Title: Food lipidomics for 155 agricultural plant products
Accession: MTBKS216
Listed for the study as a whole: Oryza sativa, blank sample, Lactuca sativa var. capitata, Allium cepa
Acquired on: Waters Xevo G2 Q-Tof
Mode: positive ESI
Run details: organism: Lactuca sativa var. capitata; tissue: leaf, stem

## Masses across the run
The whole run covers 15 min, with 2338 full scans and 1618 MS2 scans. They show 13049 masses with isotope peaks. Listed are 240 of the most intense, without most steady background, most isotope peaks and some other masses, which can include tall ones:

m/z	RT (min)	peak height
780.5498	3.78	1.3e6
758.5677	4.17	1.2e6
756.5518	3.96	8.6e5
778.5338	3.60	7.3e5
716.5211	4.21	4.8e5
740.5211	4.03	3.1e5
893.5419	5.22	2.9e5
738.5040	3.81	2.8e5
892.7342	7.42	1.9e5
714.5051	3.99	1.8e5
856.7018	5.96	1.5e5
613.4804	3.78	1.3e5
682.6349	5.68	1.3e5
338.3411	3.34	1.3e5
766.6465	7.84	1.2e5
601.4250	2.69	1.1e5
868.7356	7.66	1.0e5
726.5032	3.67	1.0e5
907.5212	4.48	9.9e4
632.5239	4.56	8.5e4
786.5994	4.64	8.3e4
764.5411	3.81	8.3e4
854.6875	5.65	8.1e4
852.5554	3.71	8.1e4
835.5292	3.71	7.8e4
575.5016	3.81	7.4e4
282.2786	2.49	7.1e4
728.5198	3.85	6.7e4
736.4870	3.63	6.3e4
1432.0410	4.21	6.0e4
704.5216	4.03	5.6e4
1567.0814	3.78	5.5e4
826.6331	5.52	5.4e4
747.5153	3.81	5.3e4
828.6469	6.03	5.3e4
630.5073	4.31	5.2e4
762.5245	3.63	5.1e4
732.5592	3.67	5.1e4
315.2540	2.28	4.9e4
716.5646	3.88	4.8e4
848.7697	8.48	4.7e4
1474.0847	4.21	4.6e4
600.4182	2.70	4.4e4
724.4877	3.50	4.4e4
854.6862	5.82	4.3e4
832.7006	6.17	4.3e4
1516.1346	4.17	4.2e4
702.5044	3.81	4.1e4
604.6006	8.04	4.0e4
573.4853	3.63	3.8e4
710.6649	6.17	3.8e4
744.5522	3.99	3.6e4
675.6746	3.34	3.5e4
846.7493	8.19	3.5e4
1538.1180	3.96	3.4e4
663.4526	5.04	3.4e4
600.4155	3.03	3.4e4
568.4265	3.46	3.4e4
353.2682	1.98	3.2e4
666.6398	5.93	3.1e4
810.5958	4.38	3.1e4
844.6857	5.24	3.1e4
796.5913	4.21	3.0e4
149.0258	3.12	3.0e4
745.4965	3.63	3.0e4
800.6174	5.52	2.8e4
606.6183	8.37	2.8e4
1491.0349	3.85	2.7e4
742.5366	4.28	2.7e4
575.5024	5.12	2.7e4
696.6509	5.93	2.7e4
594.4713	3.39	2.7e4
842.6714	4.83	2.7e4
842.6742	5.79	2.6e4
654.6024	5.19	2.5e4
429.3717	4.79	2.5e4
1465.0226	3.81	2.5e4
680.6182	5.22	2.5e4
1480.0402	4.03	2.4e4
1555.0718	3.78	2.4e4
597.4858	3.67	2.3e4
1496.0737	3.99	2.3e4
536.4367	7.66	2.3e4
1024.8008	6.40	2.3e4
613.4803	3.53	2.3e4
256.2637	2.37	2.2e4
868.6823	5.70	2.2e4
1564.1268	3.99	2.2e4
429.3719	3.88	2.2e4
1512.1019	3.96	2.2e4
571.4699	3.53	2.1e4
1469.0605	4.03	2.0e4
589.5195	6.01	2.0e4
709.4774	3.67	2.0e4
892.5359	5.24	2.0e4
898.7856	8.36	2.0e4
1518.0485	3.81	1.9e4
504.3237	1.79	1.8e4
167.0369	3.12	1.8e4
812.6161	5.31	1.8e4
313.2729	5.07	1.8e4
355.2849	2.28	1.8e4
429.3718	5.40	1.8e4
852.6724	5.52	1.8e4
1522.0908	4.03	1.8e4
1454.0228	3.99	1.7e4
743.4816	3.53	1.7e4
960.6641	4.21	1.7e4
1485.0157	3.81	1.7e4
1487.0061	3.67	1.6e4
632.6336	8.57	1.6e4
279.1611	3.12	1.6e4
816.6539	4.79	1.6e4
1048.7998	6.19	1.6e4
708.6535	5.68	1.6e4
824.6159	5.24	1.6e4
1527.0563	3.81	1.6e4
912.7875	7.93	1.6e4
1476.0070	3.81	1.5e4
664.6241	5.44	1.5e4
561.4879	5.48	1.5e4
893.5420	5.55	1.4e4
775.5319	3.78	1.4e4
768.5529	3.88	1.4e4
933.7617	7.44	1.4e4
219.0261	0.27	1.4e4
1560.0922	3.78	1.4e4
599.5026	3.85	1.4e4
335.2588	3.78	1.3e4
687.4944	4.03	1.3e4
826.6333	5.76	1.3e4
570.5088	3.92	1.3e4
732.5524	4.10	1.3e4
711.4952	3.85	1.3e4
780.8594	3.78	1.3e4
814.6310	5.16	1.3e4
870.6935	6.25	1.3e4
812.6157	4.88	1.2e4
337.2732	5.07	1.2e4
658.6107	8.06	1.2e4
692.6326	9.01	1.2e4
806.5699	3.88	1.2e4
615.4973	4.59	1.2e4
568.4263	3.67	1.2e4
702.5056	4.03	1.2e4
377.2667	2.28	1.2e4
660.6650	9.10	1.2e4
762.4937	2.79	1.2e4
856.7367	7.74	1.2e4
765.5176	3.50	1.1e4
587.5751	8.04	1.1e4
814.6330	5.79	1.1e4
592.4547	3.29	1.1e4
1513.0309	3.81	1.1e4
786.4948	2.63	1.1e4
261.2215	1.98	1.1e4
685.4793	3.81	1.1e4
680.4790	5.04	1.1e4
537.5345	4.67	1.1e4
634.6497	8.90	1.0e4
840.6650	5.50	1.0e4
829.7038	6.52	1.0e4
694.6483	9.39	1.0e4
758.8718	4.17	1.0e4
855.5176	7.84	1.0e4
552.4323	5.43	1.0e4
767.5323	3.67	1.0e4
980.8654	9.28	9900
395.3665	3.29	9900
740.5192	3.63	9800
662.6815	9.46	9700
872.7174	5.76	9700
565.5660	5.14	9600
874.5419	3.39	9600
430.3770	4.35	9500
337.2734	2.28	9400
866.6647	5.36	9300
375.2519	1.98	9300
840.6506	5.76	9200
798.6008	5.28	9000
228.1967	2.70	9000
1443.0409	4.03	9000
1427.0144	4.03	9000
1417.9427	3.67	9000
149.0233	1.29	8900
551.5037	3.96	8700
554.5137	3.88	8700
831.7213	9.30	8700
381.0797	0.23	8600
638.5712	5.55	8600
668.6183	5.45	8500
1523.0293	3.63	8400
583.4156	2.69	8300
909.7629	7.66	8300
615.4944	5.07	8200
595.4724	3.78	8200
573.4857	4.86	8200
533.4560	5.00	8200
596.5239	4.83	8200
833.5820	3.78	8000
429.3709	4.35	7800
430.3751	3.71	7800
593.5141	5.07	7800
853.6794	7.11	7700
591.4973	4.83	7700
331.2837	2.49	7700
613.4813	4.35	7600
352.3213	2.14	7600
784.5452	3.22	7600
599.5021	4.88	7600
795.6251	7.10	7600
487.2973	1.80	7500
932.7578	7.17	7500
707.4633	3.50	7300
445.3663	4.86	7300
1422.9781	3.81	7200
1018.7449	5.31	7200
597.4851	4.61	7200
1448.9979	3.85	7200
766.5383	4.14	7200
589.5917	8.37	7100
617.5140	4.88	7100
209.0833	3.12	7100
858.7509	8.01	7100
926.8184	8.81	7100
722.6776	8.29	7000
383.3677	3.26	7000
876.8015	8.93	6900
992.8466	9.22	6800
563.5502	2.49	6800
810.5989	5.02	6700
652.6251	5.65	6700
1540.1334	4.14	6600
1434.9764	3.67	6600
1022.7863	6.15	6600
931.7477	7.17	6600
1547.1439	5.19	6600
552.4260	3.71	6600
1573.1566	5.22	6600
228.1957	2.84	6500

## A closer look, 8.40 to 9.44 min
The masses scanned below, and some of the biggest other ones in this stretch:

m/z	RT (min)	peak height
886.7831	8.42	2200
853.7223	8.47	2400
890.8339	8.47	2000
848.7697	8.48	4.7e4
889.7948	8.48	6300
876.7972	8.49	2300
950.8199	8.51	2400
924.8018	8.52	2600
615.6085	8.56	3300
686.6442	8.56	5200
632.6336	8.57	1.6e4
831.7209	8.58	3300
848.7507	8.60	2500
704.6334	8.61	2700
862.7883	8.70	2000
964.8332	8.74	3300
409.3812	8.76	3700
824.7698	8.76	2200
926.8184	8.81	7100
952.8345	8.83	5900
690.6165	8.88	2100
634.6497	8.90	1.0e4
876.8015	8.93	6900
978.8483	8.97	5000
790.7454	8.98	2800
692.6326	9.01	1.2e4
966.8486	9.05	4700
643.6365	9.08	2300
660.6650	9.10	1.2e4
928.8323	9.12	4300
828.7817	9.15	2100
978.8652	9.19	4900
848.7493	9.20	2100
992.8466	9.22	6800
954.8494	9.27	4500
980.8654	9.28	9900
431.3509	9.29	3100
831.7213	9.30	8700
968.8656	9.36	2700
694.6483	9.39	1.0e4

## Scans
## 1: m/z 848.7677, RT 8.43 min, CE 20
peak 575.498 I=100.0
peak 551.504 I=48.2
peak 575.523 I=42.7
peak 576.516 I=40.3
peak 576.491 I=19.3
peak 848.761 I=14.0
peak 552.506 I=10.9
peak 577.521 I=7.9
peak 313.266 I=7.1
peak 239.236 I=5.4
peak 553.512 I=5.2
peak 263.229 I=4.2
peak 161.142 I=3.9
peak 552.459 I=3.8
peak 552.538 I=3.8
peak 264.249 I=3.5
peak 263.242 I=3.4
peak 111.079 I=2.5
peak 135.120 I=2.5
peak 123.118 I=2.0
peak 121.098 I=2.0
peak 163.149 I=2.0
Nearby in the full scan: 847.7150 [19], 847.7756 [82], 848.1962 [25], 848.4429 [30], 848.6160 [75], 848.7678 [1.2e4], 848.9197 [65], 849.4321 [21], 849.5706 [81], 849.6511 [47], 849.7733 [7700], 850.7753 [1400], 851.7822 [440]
Composition C53H102NO6+; not identified further. A better scan would help confirm this.

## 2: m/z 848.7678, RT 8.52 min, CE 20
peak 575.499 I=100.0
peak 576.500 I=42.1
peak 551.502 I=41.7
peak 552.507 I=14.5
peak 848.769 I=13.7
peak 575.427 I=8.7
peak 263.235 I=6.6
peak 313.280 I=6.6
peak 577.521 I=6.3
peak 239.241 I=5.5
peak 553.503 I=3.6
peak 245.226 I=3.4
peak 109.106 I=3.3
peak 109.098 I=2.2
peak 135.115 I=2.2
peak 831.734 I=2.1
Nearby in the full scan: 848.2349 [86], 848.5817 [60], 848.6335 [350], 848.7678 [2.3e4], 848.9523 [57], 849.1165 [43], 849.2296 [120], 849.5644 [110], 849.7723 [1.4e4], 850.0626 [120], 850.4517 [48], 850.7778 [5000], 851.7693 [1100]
Composition C53H102NO6+; not identified further. A better scan would help confirm this.

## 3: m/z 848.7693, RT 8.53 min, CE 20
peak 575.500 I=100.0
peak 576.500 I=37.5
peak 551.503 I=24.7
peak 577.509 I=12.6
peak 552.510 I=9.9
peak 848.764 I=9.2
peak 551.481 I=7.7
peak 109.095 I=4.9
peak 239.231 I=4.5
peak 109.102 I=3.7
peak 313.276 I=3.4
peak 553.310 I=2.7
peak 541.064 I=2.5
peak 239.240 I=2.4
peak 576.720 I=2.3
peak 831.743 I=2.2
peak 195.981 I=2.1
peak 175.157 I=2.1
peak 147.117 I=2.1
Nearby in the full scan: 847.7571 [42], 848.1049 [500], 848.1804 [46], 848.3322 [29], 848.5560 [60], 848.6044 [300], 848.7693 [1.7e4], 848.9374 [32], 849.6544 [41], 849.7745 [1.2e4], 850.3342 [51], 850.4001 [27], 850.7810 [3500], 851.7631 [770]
Composition C53H102NO6+; not identified further.

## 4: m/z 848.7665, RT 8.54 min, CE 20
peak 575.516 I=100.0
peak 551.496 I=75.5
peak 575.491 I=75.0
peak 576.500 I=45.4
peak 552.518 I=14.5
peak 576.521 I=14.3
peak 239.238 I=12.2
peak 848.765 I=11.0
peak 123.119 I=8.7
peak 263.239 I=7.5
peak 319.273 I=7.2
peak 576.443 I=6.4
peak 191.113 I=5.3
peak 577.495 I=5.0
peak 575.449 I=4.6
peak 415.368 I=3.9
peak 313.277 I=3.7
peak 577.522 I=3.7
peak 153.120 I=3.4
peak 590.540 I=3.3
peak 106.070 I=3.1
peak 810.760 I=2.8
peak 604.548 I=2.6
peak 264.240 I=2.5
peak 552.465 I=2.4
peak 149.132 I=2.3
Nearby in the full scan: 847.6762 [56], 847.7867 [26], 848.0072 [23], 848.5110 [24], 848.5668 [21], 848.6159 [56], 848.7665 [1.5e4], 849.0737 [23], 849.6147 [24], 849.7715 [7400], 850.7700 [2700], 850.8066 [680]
Composition C53H102NO6+; not identified further. A better scan would help confirm this.

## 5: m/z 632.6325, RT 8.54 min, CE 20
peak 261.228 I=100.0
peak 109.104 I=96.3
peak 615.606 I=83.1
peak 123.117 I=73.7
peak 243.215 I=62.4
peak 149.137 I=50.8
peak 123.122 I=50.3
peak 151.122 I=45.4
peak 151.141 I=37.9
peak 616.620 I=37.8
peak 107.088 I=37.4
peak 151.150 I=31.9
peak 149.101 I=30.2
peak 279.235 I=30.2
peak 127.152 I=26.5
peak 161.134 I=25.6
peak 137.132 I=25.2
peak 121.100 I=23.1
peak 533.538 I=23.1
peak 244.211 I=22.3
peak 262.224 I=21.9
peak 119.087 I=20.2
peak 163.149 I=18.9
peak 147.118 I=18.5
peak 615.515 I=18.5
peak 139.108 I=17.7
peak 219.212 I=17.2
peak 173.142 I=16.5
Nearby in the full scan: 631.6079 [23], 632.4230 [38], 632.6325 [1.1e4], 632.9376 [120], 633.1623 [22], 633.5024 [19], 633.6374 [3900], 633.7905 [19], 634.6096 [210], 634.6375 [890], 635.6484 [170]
Ion formula probably C42H82NO2+. Some main peaks are unassigned, so the spectrum may be mixed.

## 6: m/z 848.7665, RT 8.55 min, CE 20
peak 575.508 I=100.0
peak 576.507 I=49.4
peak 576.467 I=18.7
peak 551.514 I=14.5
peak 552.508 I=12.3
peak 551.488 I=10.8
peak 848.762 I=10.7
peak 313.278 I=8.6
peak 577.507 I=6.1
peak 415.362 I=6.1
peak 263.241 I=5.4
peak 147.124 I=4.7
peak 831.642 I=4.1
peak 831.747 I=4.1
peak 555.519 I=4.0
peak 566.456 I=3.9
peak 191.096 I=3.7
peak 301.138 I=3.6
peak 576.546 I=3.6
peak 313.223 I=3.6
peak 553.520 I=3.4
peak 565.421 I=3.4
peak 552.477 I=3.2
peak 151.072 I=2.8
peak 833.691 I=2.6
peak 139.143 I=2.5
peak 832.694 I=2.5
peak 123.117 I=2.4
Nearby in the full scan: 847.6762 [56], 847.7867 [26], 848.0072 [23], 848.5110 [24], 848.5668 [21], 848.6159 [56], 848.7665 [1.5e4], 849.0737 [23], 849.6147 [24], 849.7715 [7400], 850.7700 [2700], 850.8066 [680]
Composition C53H102NO6+; not identified further. A better scan would help confirm this.

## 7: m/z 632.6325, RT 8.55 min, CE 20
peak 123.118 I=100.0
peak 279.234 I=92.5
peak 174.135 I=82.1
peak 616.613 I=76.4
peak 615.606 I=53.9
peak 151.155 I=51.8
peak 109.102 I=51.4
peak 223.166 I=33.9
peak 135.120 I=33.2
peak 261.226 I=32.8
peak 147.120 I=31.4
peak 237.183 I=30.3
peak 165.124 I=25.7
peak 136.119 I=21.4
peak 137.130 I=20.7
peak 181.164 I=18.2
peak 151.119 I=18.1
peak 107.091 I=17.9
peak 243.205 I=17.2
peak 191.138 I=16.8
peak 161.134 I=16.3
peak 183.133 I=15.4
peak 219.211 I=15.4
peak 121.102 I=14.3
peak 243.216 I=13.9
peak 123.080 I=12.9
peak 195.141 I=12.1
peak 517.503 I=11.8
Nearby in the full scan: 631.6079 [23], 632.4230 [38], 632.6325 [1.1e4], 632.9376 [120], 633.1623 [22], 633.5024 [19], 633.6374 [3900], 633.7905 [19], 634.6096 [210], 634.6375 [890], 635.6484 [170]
Ion formula probably C42H82NO2+.

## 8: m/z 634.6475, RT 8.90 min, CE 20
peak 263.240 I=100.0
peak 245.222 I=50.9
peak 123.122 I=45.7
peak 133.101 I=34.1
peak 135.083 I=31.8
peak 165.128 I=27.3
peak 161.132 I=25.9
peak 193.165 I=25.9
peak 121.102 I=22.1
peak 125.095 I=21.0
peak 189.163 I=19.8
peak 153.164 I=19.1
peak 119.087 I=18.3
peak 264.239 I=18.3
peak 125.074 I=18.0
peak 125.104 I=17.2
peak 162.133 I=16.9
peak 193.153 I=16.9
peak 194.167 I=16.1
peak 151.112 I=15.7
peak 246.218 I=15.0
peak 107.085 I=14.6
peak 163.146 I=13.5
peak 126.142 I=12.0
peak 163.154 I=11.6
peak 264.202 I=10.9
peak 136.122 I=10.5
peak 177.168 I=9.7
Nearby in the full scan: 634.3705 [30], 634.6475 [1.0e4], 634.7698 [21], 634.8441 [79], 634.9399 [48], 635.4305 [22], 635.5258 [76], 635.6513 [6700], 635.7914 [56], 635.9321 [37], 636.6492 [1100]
By mass alone: 165.128 C11H17O+, 161.132 C12H17+, 153.164 C11H21+, 133.101 C10H13+, 107.085 C8H11+.

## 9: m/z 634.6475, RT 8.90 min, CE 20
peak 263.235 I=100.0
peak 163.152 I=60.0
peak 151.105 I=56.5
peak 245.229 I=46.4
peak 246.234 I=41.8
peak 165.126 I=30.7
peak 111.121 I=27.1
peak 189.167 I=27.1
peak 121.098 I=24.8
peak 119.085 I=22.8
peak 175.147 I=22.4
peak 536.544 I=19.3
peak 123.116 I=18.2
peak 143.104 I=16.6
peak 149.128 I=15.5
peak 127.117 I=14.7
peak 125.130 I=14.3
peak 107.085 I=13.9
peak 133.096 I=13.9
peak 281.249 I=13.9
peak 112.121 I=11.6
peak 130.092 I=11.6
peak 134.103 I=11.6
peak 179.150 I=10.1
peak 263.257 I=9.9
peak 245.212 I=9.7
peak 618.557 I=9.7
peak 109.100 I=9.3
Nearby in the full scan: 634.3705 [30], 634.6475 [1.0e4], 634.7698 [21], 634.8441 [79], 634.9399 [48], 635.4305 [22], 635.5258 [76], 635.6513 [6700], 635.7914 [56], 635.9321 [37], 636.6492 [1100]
By mass alone: 149.128 C6H17N2O2+, 123.116 C9H15+, 119.085 C9H11+, 107.085 C8H11+.

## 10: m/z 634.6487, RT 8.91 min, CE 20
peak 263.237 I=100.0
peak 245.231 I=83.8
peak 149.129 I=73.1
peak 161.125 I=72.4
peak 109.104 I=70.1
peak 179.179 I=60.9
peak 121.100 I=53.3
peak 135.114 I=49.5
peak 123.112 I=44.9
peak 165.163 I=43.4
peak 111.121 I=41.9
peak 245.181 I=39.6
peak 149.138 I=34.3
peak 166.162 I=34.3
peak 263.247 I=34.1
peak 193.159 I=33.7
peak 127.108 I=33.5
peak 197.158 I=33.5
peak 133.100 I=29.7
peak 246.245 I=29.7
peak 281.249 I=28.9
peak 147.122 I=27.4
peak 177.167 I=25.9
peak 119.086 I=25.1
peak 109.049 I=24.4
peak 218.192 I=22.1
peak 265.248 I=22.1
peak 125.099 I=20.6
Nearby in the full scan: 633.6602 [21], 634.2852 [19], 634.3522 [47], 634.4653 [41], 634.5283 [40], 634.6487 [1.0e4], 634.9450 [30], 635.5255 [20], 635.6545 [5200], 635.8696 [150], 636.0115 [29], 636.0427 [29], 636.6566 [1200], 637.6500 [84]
Ion formula probably C42H84NO2+. Some main peaks are unassigned, so the spectrum may be mixed.

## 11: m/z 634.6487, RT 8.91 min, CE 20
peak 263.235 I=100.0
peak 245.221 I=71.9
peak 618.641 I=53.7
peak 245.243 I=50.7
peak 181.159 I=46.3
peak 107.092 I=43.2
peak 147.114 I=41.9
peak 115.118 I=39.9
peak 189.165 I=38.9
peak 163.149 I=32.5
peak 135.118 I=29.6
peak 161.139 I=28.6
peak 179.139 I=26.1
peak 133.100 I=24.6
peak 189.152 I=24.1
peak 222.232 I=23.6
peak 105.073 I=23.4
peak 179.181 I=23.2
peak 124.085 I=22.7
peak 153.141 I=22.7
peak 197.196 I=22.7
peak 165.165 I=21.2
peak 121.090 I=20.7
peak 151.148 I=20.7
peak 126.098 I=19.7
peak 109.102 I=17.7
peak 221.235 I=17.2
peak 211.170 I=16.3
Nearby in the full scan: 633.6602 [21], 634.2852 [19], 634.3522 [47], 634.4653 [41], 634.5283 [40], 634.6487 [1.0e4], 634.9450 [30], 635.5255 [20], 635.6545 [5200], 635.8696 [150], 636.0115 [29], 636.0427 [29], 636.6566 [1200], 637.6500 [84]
By mass alone: 151.148 C11H19+, 135.118 C10H15+, 109.102 C8H13+.

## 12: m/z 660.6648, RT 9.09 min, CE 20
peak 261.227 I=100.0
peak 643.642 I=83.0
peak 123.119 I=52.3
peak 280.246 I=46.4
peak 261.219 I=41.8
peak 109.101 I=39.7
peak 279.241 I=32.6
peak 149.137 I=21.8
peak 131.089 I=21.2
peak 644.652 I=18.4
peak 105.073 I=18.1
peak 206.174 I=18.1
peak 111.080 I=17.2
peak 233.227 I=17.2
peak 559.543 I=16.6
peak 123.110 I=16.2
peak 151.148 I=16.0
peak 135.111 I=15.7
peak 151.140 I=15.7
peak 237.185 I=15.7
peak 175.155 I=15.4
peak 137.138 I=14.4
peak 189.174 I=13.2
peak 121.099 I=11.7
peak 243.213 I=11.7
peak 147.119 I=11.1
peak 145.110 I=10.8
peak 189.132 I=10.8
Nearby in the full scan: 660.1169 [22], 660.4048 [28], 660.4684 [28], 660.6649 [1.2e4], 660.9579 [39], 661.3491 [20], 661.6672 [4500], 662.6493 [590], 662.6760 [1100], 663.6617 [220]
By mass alone: 151.148 C11H19+, 109.101 C8H13+.

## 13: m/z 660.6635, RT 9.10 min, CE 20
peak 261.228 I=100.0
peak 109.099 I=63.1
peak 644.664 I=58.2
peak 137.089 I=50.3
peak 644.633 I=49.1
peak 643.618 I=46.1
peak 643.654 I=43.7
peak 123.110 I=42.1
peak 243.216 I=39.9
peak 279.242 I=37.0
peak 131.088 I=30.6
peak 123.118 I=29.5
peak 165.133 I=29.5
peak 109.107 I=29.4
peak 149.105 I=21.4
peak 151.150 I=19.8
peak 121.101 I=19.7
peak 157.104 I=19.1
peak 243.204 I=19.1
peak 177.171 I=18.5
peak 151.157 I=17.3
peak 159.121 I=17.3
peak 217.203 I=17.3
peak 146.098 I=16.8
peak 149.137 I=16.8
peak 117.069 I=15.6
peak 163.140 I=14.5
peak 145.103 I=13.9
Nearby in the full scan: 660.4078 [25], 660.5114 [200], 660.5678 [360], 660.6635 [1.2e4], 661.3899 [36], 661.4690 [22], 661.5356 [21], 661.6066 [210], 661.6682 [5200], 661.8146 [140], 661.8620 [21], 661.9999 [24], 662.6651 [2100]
By mass alone: 121.101 C9H13+, 117.069 C9H9+.

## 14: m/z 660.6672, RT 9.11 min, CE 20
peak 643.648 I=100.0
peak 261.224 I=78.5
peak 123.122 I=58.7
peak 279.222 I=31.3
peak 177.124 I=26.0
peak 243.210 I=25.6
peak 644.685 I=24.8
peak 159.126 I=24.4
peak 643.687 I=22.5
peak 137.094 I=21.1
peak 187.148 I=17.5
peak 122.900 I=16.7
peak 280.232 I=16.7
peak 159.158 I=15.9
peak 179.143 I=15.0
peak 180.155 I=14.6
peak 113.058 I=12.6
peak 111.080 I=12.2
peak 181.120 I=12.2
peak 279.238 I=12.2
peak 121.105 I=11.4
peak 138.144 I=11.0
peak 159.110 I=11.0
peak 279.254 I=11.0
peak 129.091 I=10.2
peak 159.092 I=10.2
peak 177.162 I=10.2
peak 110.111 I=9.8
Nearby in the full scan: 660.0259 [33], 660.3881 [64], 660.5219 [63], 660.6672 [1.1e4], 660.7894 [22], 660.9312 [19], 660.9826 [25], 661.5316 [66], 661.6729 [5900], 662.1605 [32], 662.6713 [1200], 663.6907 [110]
By mass alone: 159.092 C10H11N2+, 129.091 C7H13O2+.

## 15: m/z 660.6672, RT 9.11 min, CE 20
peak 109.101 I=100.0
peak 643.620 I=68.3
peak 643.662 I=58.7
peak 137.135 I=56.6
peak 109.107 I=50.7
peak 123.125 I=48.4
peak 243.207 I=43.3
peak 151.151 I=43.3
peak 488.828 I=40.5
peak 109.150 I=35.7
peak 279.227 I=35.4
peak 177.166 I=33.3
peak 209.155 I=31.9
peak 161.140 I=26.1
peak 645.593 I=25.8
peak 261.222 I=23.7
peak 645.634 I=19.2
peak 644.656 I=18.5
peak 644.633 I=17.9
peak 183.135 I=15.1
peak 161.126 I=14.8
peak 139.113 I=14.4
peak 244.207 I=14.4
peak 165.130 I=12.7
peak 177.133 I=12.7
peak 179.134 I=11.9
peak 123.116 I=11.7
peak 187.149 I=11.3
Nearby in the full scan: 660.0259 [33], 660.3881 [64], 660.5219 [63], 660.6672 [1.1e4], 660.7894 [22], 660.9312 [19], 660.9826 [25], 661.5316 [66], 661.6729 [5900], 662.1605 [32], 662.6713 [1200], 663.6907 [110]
By mass alone: 161.140 C6H17N4O+, 109.101 C8H13+.

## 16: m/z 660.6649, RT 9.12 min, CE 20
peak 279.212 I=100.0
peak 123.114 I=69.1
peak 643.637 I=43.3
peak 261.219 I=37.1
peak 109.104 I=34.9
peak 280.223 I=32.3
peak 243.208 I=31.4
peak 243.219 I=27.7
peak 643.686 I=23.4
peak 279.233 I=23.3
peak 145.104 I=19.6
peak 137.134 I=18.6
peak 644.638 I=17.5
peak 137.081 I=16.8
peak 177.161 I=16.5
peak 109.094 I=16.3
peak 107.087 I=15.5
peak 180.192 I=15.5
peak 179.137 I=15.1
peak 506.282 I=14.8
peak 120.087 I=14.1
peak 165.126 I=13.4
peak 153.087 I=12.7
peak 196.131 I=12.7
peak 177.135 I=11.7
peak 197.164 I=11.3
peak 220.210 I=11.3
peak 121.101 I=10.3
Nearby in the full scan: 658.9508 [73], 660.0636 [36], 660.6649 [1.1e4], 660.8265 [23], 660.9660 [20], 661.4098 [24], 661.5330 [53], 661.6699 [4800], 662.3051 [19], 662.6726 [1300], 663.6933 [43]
Ion formula probably C44H86NO2+. Some main peaks are unassigned, so the spectrum may be mixed.

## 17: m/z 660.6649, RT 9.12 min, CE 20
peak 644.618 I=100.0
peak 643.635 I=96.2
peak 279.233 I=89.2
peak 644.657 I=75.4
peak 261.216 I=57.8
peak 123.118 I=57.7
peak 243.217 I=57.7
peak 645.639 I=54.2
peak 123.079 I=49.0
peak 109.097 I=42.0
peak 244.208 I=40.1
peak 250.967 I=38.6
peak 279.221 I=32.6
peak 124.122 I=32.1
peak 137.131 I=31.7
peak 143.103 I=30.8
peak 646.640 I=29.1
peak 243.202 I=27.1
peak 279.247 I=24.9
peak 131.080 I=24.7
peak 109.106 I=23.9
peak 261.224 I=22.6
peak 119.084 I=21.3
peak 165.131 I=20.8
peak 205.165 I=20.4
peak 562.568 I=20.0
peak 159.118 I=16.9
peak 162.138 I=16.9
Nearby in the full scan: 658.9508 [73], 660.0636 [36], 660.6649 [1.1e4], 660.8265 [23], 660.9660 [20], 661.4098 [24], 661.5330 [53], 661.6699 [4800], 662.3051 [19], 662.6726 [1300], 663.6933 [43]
By mass alone: 159.118 C12H15+.

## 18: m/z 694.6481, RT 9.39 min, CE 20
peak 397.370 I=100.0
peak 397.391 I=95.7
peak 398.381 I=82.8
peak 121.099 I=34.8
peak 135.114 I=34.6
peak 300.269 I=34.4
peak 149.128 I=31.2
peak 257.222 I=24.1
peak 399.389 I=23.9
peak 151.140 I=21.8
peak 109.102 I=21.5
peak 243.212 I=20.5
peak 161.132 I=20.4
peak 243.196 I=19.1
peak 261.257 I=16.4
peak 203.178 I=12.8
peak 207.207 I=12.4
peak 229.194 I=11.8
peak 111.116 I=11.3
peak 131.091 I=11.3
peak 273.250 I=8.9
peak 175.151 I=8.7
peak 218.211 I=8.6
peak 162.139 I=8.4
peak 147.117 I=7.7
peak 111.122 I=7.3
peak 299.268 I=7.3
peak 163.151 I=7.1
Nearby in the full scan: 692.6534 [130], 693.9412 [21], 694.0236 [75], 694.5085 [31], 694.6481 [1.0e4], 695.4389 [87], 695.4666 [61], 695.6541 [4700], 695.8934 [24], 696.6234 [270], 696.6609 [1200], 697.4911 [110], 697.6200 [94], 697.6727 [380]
Composition C47H84NO2+; not identified further. A better scan would help confirm this.

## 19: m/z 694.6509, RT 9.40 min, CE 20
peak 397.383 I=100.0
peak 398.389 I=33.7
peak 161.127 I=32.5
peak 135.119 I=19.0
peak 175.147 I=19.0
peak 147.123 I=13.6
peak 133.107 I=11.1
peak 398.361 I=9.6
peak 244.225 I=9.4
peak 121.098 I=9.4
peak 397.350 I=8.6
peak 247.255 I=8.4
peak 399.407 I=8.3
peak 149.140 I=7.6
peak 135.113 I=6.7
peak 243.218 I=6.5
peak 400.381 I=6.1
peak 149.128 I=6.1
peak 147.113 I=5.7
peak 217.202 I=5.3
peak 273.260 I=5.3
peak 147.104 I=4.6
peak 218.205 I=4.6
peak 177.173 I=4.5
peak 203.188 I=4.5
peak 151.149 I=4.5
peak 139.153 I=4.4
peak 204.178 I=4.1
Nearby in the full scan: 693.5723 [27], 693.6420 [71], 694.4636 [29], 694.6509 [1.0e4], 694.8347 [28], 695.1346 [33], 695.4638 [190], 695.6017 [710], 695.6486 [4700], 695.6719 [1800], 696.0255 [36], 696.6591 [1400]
C47H84NO2+; most likely C47H80O2 as [M+NH4]+. No structure assigned.
Candidates for C47H80O2 [M+NH4]+, with the chance of each: CCCCCCC=CC=CCCCCCCCC(=O)OC1CCC2(C)C(=CCC3C2CCC2(C)C(C(C)CCC(CC)C(C)C)CCC32)C1: 0.14 | CC=C(CCC(C)C1CCC2C3CC=C4CC(OC(=O)CCCCCCCC=CCCCCCCCC)CCC4(C)C3CCC12C)C(C)C: 0.13 | SE 29:1/18:2, CCCCCC=CCC=CCCCCCCCC(=O)OC1CCC2(C)C(=CCC3C2CCC2(C)C(C(C)CCC(CC)C(C)C)CCC32)C1: 0.12 | CCCCCCCCCC=CCCCCCCCC(=O)OC1CCC2(C)C(=CCC3C2CCC2(C)C(C(C)C=CC(C)C(C)C)CCC32)C1: 0.07 | CCCCCCCCCC=CC=CCCCCCC(=O)OC1CCC2(C)C(=CCC3C2CCC2(C)C(C(C)CCC(C)C(C)C)CCC32)C1: 0.04 | none of these: 0.50
Fragment ions: m/z 151.149 C11H19+ | m/z 397.383 C29H49+

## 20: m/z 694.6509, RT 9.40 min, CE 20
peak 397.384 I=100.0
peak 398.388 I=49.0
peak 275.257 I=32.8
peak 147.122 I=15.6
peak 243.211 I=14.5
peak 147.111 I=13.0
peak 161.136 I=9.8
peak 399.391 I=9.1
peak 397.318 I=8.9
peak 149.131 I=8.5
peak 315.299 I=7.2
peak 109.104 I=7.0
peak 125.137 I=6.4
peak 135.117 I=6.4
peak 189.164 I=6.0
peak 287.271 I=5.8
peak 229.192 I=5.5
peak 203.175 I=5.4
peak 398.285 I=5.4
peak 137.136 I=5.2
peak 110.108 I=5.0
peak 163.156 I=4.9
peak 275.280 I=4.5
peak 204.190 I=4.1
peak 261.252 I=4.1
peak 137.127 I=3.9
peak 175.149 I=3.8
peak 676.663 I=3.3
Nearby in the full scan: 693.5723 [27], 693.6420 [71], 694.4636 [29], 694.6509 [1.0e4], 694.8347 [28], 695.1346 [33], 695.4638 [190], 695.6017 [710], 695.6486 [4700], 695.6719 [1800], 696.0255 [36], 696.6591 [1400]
[M+NH4]+ of C47H80O2; probably SE 29:1/18:2, CCCCCC=CC=CCCCCCCCCC(=O)OC1CCC2(C)C(=CCC3C2CCC2(C)C(C(C)CCC(CC)C(C)C)CCC32)C1 or a near isomer. Likely class: Steroids and steroid derivatives.
Candidates for C47H80O2 [M+NH4]+, with the chance of each: SE 29:1/18:2, CCCCCC=CCC=CCCCCCCCC(=O)OC1CCC2(C)C(=CCC3C2CCC2(C)C(C(C)CCC(CC)C(C)C)CCC32)C1: 0.19 | CCCCCCC=CC=CCCCCCCCC(=O)OC1CCC2(C)C(=CCC3C2CCC2(C)C(C(C)CCC(CC)C(C)C)CCC32)C1: 0.11 | CC=C(CCC(C)C1CCC2C3CC=C4CC(OC(=O)CCCCCCCC=CCCCCCCCC)CCC4(C)C3CCC12C)C(C)C: 0.08 | CCCCCCCCCC=CCCCCCCCC(=O)OC1CCC2(C)C(=CCC3C2CCC2(C)C(C(C)C=CC(C)C(C)C)CCC32)C1: 0.05 | none of these: 0.57
Fragment ions: m/z 135.117 C10H15+ | m/z 189.164 C14H21+ | m/z 243.211 C18H27+ | m/z 397.384 C29H49+

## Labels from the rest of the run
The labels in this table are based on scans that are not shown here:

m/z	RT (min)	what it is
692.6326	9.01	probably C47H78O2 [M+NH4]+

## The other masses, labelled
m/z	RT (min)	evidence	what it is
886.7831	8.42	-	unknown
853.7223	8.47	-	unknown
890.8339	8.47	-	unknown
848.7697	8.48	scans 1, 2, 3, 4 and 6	probably C53H102NO6+
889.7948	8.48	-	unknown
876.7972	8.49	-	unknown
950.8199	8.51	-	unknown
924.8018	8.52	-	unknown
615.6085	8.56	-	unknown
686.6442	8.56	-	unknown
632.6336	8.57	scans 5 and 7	tentatively C42H82NO2+ (the spectrum may be mixed)
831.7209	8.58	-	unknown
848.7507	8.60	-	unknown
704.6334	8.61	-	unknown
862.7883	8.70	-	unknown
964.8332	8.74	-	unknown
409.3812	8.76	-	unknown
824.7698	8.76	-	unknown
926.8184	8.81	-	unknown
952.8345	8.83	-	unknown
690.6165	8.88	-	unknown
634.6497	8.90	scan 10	tentatively C42H84NO2+ (the spectrum may be mixed)
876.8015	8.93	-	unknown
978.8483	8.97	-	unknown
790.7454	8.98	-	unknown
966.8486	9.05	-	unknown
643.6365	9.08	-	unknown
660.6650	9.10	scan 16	tentatively C44H86NO2+ (the spectrum may be mixed)
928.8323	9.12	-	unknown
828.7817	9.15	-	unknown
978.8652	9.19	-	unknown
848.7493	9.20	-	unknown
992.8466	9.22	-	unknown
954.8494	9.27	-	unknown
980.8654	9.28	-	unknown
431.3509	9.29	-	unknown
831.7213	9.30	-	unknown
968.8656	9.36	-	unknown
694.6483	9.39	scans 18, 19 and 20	likely SE 29:1/18:2 or an isomer, C47H80O2 [M+NH4]+